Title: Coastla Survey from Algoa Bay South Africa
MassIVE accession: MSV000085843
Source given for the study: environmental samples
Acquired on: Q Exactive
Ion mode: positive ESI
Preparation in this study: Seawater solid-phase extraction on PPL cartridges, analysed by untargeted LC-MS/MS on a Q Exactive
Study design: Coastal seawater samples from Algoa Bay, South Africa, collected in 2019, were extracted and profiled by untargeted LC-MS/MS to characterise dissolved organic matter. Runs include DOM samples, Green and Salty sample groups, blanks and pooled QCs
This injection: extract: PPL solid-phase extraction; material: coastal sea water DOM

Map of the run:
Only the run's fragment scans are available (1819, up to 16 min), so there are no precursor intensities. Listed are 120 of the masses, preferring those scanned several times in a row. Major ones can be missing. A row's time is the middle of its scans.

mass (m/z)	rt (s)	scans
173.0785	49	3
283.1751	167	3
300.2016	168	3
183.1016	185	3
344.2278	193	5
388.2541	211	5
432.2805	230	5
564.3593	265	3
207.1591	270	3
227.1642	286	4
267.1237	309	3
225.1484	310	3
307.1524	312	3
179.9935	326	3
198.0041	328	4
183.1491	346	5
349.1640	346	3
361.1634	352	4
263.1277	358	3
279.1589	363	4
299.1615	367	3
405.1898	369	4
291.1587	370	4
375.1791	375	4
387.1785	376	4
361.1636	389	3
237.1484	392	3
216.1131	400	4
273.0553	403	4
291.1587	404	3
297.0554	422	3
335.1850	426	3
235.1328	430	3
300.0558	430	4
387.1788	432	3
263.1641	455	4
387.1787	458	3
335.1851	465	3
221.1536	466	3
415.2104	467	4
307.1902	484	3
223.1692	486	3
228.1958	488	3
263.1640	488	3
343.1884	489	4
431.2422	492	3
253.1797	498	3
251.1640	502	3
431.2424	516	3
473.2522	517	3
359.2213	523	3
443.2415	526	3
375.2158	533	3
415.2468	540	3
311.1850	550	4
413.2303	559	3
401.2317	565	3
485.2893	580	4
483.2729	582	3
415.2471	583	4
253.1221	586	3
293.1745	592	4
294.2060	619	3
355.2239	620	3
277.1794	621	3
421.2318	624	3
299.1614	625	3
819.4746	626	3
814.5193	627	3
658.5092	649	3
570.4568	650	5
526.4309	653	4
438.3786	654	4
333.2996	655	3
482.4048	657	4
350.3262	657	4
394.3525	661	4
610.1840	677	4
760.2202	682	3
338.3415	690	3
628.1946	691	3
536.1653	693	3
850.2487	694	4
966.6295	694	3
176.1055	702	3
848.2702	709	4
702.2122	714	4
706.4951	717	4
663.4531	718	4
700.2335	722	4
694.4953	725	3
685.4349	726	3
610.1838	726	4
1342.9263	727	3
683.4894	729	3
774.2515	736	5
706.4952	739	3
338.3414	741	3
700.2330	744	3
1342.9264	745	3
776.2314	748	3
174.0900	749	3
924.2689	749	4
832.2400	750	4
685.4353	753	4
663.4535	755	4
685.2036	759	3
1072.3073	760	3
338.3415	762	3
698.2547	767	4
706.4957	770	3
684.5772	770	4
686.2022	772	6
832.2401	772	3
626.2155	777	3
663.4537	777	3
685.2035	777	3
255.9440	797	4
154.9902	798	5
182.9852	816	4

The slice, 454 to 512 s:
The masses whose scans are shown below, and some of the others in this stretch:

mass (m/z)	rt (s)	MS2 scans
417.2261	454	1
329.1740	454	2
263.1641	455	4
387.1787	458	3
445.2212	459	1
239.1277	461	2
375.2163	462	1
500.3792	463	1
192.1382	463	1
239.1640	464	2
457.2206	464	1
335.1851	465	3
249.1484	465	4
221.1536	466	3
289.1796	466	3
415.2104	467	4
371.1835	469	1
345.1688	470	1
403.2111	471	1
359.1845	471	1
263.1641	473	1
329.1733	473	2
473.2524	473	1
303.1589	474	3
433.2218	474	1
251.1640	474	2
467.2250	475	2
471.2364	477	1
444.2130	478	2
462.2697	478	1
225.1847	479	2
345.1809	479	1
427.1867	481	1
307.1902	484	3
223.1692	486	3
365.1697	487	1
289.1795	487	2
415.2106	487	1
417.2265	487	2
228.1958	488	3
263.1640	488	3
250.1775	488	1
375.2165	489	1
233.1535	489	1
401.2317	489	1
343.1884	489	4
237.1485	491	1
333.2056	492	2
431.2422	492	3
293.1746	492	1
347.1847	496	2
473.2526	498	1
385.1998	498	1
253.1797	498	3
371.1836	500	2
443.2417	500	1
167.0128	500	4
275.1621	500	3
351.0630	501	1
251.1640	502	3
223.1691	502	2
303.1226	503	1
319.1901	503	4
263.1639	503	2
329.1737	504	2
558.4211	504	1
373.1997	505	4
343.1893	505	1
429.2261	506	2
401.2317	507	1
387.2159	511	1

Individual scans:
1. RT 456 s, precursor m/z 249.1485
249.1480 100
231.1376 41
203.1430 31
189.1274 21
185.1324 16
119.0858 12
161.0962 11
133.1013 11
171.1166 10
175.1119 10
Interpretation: Ion C15H21O3+, likely [M+H]+ of C15H20O3; structure open. Class: Prenol lipids.
Peaks:
  119.0858 C9H11+
  161.0962 C11H13O+
  171.1166 C13H15+
  175.1119 C12H15O+
  185.1324 C14H17+
  189.1274 C13H17O+
  203.1430 C14H19O+
  231.1376 C15H19O2+
  249.1480 C15H21O3+ (precursor)

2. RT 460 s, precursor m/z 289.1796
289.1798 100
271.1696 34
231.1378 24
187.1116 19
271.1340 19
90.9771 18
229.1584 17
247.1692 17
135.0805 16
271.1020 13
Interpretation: The ion is C18H25O3+.
Peaks:
  187.1116 C13H15O+
  229.1584 C16H21O+
  231.1378 C15H19O2+
  247.1692 C16H23O2+
  271.1696 C18H23O2+
  289.1798 C18H25O3+ (precursor)

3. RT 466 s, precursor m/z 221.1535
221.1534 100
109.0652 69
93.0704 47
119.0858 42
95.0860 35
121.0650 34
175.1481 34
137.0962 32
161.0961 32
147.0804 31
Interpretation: The ion is C14H21O2+.
Peaks:
  93.0704 C7H9+
  95.0860 C7H11+
  109.0652 C7H9O+
  119.0858 C9H11+
  121.0650 C8H9O+
  137.0962 C9H13O+
  147.0804 C10H11O+
  161.0961 C11H13O+
  175.1481 C13H19+
  221.1534 C14H21O2+ (precursor)

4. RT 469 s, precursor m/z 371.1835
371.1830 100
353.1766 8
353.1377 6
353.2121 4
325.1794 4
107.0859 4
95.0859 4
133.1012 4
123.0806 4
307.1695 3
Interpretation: Ion C20H28NaO5+, likely [M+Na]+ of C20H28O5; structure open. This ion alone may not settle the call.
Peaks:
  95.0859 C7H11+
  107.0859 C8H11+
  123.0806 C8H11O+
  371.1830 C20H28NaO5+ (precursor)

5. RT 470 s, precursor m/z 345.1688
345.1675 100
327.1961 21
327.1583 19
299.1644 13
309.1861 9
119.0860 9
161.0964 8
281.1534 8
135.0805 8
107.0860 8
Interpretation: Mass differences fit H2O to 327.1583, CH2O2 to 299.1644, CH2O2 + H2O to 281.1534. Low-mass fragments fit 119.0860 C9H11+, 107.0860 C8H11+.

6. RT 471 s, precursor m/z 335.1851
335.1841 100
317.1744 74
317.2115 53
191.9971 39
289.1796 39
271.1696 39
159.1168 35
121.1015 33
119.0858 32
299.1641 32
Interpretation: The ion is C19H27O5+.
Peaks:
  119.0858 C9H11+
  271.1696 C18H23O2+
  289.1796 C18H25O3+
  299.1641 C19H23O3+
  335.1841 C19H27O5+ (precursor)

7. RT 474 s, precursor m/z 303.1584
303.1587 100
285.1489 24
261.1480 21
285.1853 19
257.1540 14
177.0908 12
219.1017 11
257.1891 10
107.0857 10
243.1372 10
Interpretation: Tentative composition C18H23O4+.
Peaks:
  107.0857 C8H11+
  177.0908 C11H13O2+
  219.1017 C13H15O3+
  257.1540 C17H21O2+
  285.1489 C18H21O3+
  303.1587 C18H23O4+ (precursor)

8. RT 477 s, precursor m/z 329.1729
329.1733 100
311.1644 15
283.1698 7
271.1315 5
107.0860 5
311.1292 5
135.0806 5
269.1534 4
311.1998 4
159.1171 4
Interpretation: Mass differences fit H2O to 311.1644, C2H4O2 to 269.1534. Low-mass fragments fit 107.0860 C8H11+.

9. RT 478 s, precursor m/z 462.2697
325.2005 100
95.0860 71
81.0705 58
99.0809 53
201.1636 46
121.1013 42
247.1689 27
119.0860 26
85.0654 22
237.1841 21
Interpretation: Ion C22H40NO9+, likely [M+NH4]+ of C22H36O9; structure open.
Peaks:
  81.0705 C6H9+
  85.0654 C5H9O+
  95.0860 C7H11+
  99.0809 C6H11O+
  119.0860 C9H11+
  201.1636 C15H21+
  247.1689 C16H23O2+

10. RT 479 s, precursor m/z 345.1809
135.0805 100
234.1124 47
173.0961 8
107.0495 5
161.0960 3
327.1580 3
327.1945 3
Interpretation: The ion is C19H25N2O4+.
Peaks:
  107.0495 C7H7O+
  173.0961 C12H13O+
  234.1124 C13H16NO3+

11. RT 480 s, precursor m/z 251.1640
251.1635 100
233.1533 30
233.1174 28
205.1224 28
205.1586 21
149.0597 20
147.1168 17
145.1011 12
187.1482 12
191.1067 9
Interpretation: Ion C15H23O3+, likely [M+H]+ of C15H22O3; structure open.
Peaks:
  147.1168 C11H15+
  149.0597 C9H9O2+
  187.1482 C14H19+
  191.1067 C12H15O2+
  205.1224 C13H17O2+
  205.1586 C14H21O+
  233.1533 C15H21O2+
  251.1635 C15H23O3+ (precursor)

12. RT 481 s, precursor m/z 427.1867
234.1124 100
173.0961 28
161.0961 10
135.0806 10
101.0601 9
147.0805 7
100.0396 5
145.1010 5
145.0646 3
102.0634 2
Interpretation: [M+H]+ of C23H26N2O6; best candidate, uncertain: CC(C)(c1ccc(OCC2CNC(=O)O2)cc1)c1ccc(OCC2CNC(=O)O2)cc1.
Peaks:
  100.0396 C4H6NO2+
  101.0601 C5H9O2+
  147.0805 C10H11O+
  161.0961 C11H13O+
  173.0961 C12H13O+
  234.1124 C13H16NO3+
Structure candidates for C23H26N2O6 [M+H]+, most likely first:
  CC(C)(c1ccc(OCC2CNC(=O)O2)cc1)c1ccc(OCC2CNC(=O)O2)cc1 (0.55)
  something else (0.45)

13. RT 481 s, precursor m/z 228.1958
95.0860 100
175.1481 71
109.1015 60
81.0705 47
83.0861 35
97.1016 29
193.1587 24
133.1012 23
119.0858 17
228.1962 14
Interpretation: The ion is C13H26NO2+.
Peaks:
  81.0705 C6H9+
  83.0861 C6H11+
  95.0860 C7H11+
  97.1016 C7H13+
  109.1015 C8H13+
  119.0858 C9H11+
  175.1481 C13H19+
  193.1587 C13H21O+
  228.1962 C13H26NO2+ (precursor)

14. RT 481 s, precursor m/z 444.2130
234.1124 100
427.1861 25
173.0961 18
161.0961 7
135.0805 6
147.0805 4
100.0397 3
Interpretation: Elutes with scan 12, and the two masses fit one molecule, C23H26N2O6, as [M+H]+ there and [M+NH4]+ here. The ion is then C23H30N3O6+.
Peaks:
  161.0961 C11H13O+
  173.0961 C12H13O+
  234.1124 C13H16NO3+
  427.1861 C23H27N2O6+

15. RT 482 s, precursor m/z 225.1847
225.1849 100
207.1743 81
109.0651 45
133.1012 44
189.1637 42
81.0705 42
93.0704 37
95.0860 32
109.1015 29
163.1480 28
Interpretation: The ion is C14H25O2+.
Peaks:
  81.0705 C6H9+
  93.0704 C7H9+
  95.0860 C7H11+
  109.0651 C7H9O+
  109.1015 C8H13+
  163.1480 C12H19+
  189.1637 C14H21+
  207.1743 C14H23O+
  225.1849 C14H25O2+ (precursor)

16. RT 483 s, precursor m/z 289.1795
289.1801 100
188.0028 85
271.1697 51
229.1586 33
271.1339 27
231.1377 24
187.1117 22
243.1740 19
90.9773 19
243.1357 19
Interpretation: The ion is C18H25O3+.
Peaks:
  187.1117 C13H15O+
  229.1586 C16H21O+
  231.1377 C15H19O2+
  243.1740 C17H23O+
  271.1697 C18H23O2+
  289.1801 C18H25O3+ (precursor)

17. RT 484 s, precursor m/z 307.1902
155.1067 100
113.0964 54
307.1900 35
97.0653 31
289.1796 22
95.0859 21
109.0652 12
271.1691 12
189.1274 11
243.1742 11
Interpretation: The ion is C18H27O4+.
Peaks:
  95.0859 C7H11+
  97.0653 C6H9O+
  109.0652 C7H9O+
  113.0964 C7H13O+
  155.1067 C9H15O2+
  189.1274 C13H17O+
  243.1742 C17H23O+
  271.1691 C18H23O2+
  289.1796 C18H25O3+
  307.1900 C18H27O4+ (precursor)

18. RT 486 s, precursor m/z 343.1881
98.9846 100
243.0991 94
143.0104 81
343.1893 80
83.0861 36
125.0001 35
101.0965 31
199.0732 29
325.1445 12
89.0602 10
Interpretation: [M+H]+ of C14H31O7P; best candidate, uncertain: bis(2-butoxyethyl) 2-hydroxyethyl phosphate, CCCCOCCOP(=O)(OCCO)OCCOCCCC.
Peaks:
  83.0861 C6H11+
  89.0602 C4H9O2+
  98.9846 H4O4P+
  101.0965 C6H13O+
  125.0001 C2H6O4P+
  143.0104 C2H8O5P+
  199.0732 C6H16O5P+
  243.0991 C8H20O6P+
  343.1893 C14H32O7P+ (precursor)
Structure candidates for C14H31O7P [M+H]+, most likely first:
  bis(2-butoxyethyl) 2-hydroxyethyl phosphate, CCCCOCCOP(=O)(OCCO)OCCOCCCC (0.61)
  CCCCOCCOCCOP(=O)(O)OCCOCCCC (in silico) (0.05)
  something else (0.34)

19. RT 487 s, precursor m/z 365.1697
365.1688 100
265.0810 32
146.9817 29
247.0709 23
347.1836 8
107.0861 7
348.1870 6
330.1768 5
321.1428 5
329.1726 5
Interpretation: Appears at about the same time as scan 18, and the two masses fit one molecule, C14H31O7P, as [M+H]+ there and [M+Na]+ here. [M+Na]+ of C14H31O7P; best candidate, uncertain: bis(2-butoxyethyl) 2-hydroxyethyl phosphate, CCCCOCCOP(=O)(OCCO)OCCOCCCC. Class: Organic phosphoric acids and derivatives.
Peaks:
  107.0861 C8H11+
  146.9817 C2H5NaO4P+
  247.0709 C8H17NaO5P+
  265.0810 C8H19NaO6P+
  329.1726 C13H30O7P+
  365.1688 C14H31NaO7P+ (precursor)
Structure candidates for C14H31O7P [M+Na]+, most likely first:
  bis(2-butoxyethyl) 2-hydroxyethyl phosphate, CCCCOCCOP(=O)(OCCO)OCCOCCCC (0.68)
  something else (0.32)

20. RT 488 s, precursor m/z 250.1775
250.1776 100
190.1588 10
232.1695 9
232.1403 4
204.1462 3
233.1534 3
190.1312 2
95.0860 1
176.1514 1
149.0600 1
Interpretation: The ion is C13H25NNaO2+. This ion alone may not settle the call.

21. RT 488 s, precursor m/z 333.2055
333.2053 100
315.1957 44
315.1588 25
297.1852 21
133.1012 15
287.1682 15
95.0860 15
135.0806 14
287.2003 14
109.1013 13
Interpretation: The ion is C20H29O4+.
Peaks:
  95.0860 C7H11+
  109.1013 C8H13+
  287.2003 C19H27O2+
  297.1852 C20H25O2+
  315.1957 C20H27O3+
  333.2053 C20H29O4+ (precursor)

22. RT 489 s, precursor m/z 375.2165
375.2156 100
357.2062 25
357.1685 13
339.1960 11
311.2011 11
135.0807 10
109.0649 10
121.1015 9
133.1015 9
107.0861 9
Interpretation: The ion is C22H31O5+.
Peaks:
  107.0861 C8H11+
  109.0649 C7H9O+
  311.2011 C21H27O2+
  339.1960 C22H27O3+
  357.2062 C22H29O4+
  375.2156 C22H31O5+ (precursor)

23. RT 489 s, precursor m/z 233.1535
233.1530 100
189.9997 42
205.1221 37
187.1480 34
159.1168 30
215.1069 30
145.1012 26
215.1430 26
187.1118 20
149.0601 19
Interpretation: The ion is C15H21O2+.
Peaks:
  149.0601 C9H9O2+
  187.1118 C13H15O+
  187.1480 C14H19+
  205.1221 C13H17O2+
  215.1430 C15H19O+
  233.1530 C15H21O2+ (precursor)

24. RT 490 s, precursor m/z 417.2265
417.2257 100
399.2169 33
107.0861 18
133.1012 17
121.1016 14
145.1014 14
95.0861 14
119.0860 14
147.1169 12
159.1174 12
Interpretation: The ion is C24H33O6+.
Peaks:
  95.0861 C7H11+
  107.0861 C8H11+
  119.0860 C9H11+
  147.1169 C11H15+
  399.2169 C24H31O5+
  417.2257 C24H33O6+ (precursor)

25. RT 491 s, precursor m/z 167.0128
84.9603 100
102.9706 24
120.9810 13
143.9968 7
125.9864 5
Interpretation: Likely inorganic or metal-containing ion.

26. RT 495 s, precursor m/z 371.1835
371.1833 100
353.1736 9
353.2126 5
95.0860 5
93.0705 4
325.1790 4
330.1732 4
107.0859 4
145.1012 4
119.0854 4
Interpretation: Ion C20H28NaO5+, likely [M+Na]+ of C20H28O5; structure open. This scan alone may not settle the call.
Peaks:
  93.0705 C7H9+
  95.0860 C7H11+
  107.0859 C8H11+
  119.0854 C9H11+
  325.1790 C19H26NaO3+
  353.1736 C20H26NaO4+
  371.1833 C20H28NaO5+ (precursor)

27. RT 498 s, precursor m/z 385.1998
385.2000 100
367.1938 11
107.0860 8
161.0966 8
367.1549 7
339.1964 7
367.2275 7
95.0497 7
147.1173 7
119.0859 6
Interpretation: Tentative composition C23H29O5+. This ion alone may not settle the call.
Peaks:
  95.0497 C6H7O+
  107.0860 C8H11+
  119.0859 C9H11+
  147.1173 C11H15+
  161.0966 C11H13O+
  339.1964 C22H27O3+
  385.2000 C23H29O5+ (precursor)

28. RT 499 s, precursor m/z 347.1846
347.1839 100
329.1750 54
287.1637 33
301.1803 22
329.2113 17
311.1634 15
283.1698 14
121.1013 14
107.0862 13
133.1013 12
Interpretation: Mass differences fit H2O to 329.1750, 2 H2O to 311.1634, CH2O2 to 301.1803, C2H4O2 to 287.1637. Low-mass fragments fit 107.0862 C8H11+.

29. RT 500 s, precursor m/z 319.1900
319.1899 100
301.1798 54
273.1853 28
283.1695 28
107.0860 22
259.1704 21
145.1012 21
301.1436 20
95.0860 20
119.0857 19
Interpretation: The ion is C19H27O4+.
Peaks:
  95.0860 C7H11+
  107.0860 C8H11+
  119.0857 C9H11+
  259.1704 C17H23O2+
  273.1853 C18H25O2+
  283.1695 C19H23O2+
  301.1798 C19H25O3+
  319.1899 C19H27O4+ (precursor)

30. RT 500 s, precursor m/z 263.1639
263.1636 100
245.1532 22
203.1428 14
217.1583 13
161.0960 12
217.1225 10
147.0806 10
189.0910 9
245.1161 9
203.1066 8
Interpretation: The ion is C16H23O3+.
Peaks:
  147.0806 C10H11O+
  161.0960 C11H13O+
  189.0910 C12H13O2+
  203.1066 C13H15O2+
  203.1428 C14H19O+
  217.1225 C14H17O2+
  217.1583 C15H21O+
  245.1532 C16H21O2+
  263.1636 C16H23O3+ (precursor)

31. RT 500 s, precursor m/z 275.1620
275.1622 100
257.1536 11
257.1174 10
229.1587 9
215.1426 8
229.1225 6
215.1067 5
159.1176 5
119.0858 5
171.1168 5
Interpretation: Ion C15H24NaO3+, likely [M+Na]+ of C15H24O3; structure open. This ion alone may not settle the call.
Peaks:
  119.0858 C9H11+
  171.1168 C13H15+
  215.1426 C15H19O+
  275.1622 C15H24NaO3+ (precursor)

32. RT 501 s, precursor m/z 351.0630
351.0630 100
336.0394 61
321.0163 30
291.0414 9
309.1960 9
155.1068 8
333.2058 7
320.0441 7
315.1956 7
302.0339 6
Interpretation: [M+H]+ of C17H15ClO6; probably griseophenone, COC1=CC(=O)C=C(C)C12Oc1c(Cl)c(OC)cc(OC)c1C2=O or a near isomer.
Peaks:
  321.0163 C15H10ClO6+
  336.0394 C16H13ClO6+•
  351.0630 C17H16ClO6+ (precursor)
Structure candidates for C17H15ClO6 [M+H]+, most likely first:
  griseophenone, COC1=CC(=O)C=C(C)C12Oc1c(Cl)c(OC)cc(OC)c1C2=O (0.12)
  something else (0.88)

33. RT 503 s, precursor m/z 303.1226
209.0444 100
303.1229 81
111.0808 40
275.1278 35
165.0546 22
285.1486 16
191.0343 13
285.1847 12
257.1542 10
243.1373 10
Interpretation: The ion is C17H19O5+.
Peaks:
  111.0808 C7H11O+
  165.0546 C9H9O3+
  191.0343 C10H7O4+
  209.0444 C10H9O5+
  275.1278 C16H19O4+
  303.1229 C17H19O5+ (precursor)

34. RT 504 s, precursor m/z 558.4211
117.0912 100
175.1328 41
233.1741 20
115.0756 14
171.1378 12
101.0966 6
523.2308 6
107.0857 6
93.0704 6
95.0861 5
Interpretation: [M+NH4]+ of C27H56O10; best candidate, uncertain: PPG (9), CC(O)COC(C)COC(C)COC(C)COC(C)COC(C)COC(C)COC(C)COC(C)CO. Class: Organooxygen compounds.
Peaks:
  93.0704 C7H9+
  95.0861 C7H11+
  101.0966 C6H13O+
  107.0857 C8H11+
  115.0756 C6H11O2+
  117.0912 C6H13O2+
  171.1378 C10H19O2+
  175.1328 C9H19O3+
Structure candidates for C27H56O10 [M+NH4]+, most likely first:
  PPG (9), CC(O)COC(C)COC(C)COC(C)COC(C)COC(C)COC(C)COC(C)COC(C)CO (0.65)
  something else (0.35)

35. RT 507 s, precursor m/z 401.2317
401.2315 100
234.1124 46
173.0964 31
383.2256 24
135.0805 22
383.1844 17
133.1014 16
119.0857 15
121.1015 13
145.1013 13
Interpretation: The ion is C24H33O5+.
Peaks:
  119.0857 C9H11+
  173.0964 C12H13O+
  401.2315 C24H33O5+ (precursor)

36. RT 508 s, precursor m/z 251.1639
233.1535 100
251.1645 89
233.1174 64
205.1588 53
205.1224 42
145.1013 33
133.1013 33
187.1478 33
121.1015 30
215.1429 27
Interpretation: Ion C15H23O3+, likely [M+H]+ of C15H22O3; structure open.
Peaks:
  187.1478 C14H19+
  205.1224 C13H17O2+
  205.1588 C14H21O+
  215.1429 C15H19O+
  233.1535 C15H21O2+
  251.1645 C15H23O3+ (precursor)

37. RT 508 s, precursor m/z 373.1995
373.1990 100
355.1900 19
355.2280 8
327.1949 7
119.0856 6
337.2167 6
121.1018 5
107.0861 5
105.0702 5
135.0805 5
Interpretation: Mass differences fit H2O to 355.1900, CH2O2 to 327.1949. Low-mass fragments fit 119.0856 C9H11+, 107.0861 C8H11+, 105.0702 C8H9+.

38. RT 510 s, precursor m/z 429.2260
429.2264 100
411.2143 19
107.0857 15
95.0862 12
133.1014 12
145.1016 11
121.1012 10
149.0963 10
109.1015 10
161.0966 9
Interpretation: The ion is C25H33O6+.
Peaks:
  95.0862 C7H11+
  107.0857 C8H11+
  109.1015 C8H13+
  149.0963 C10H13O+
  161.0966 C11H13O+
  429.2264 C25H33O6+ (precursor)

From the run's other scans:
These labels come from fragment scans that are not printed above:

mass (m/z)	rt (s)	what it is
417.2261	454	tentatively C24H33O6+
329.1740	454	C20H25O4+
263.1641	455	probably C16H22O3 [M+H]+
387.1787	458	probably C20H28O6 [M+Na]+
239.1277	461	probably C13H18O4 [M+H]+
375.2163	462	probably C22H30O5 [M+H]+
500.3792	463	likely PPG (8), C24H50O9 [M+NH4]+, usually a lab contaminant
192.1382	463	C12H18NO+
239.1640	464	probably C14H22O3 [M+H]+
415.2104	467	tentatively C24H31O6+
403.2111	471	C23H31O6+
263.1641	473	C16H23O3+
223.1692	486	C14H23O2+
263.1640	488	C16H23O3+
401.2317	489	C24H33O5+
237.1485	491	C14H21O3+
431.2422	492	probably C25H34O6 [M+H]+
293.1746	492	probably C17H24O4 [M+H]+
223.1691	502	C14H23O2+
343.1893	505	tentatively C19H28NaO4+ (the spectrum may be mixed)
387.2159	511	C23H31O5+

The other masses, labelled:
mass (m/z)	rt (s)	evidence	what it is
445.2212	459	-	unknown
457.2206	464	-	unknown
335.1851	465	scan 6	C19H27O5+
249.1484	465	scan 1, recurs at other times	probably C15H20O3 [M+H]+ (perhaps background, or a peak's tail)
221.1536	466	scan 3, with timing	probably [M+H-H2O]+ of the molecule that gives 239.1640 (C14H22O3)
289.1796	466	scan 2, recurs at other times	C18H25O3+ (perhaps background, or a peak's tail)
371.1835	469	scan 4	probably C20H28O5 [M+Na]+
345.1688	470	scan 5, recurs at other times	unknown (perhaps background, or a peak's tail)
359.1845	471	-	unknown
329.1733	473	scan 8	unknown
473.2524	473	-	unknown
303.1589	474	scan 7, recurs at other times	tentatively C18H23O4+ (perhaps background, or a peak's tail)
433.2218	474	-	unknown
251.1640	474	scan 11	probably C15H22O3 [M+H]+
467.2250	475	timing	probably [M+Na]+ of the molecule that gives 462.2697 (C22H36O9)
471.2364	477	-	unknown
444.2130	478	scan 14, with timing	probably [M+NH4]+ of the molecule that gives 427.1867 (C23H26N2O6), usually a lab contaminant
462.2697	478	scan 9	probably C22H36O9 [M+NH4]+
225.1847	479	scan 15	C14H25O2+
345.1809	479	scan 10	C19H25N2O4+
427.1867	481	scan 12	tentatively CC(C)(c1ccc(OCC2CNC(=O)O2)cc1)c1ccc(OCC2CNC(=O)O2)cc1, C23H26N2O6 [M+H]+, usually a lab contaminant
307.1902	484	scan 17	C18H27O4+
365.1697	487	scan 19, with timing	probably [M+Na]+ of the molecule that gives 343.1884 (tentatively bis(2-butoxyethyl) 2-hydroxyethyl phosphate), usually a lab contaminant
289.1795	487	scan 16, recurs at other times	C18H25O3+ (perhaps background, or a peak's tail)
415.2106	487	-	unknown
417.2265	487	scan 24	C24H33O6+
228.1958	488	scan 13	C13H26NO2+
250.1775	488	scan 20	probably C13H25NNaO2+
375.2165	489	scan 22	C22H31O5+
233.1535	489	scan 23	C15H21O2+
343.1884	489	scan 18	tentatively bis(2-butoxyethyl) 2-hydroxyethyl phosphate, C14H31O7P [M+H]+, usually a lab contaminant
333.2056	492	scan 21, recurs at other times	C20H29O4+ (perhaps background, or a peak's tail)
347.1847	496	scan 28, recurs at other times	unknown (perhaps background, or a peak's tail)
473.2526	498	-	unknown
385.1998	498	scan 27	tentatively C23H29O5+
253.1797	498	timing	probably [M+H]+ of the molecule that gives 275.1621 (C15H24O3)
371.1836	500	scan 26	probably C20H28O5 [M+Na]+
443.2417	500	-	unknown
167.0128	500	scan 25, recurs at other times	probably an inorganic or metal-containing ion (perhaps background, or a peak's tail)
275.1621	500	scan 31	probably C15H24O3 [M+Na]+
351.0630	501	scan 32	likely griseophenone or an isomer, C17H15ClO6 [M+H]+
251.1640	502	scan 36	probably C15H22O3 [M+H]+
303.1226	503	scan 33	C17H19O5+
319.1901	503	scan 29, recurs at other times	C19H27O4+ (perhaps background, or a peak's tail)
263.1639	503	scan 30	C16H23O3+
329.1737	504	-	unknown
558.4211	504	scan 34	tentatively PPG (9), C27H56O10 [M+NH4]+, usually a lab contaminant
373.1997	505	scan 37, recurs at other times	unknown (perhaps background, or a peak's tail)
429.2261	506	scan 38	C25H33O6+
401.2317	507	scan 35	C24H33O5+

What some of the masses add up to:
- At 464 s, 2 masses probably come from one molecule, C14H22O3: 239.1640 [M+H]+ and 221.1536 [M+H-H2O]+.
- At 478 s, 2 masses probably come from one molecule, C22H36O9: 462.2697 [M+NH4]+ and 467.2250 [M+Na]+.
- At 481 s, 2 masses probably come from one molecule, tentatively CC(C)(c1ccc(OCC2CNC(=O)O2)cc1)c1ccc(OCC2CNC(=O)O2)cc1 (C23H26N2O6), usually a lab contaminant: 427.1867 [M+H]+ and 444.2130 [M+NH4]+.
- At 489 s, 2 masses probably come from one molecule, tentatively bis(2-butoxyethyl) 2-hydroxyethyl phosphate (C14H31O7P), usually a lab contaminant: 343.1884 [M+H]+ and 365.1697 [M+Na]+.
- At 500 s, 2 masses probably come from one molecule, C15H24O3: 275.1621 [M+Na]+ and 253.1797 [M+H]+.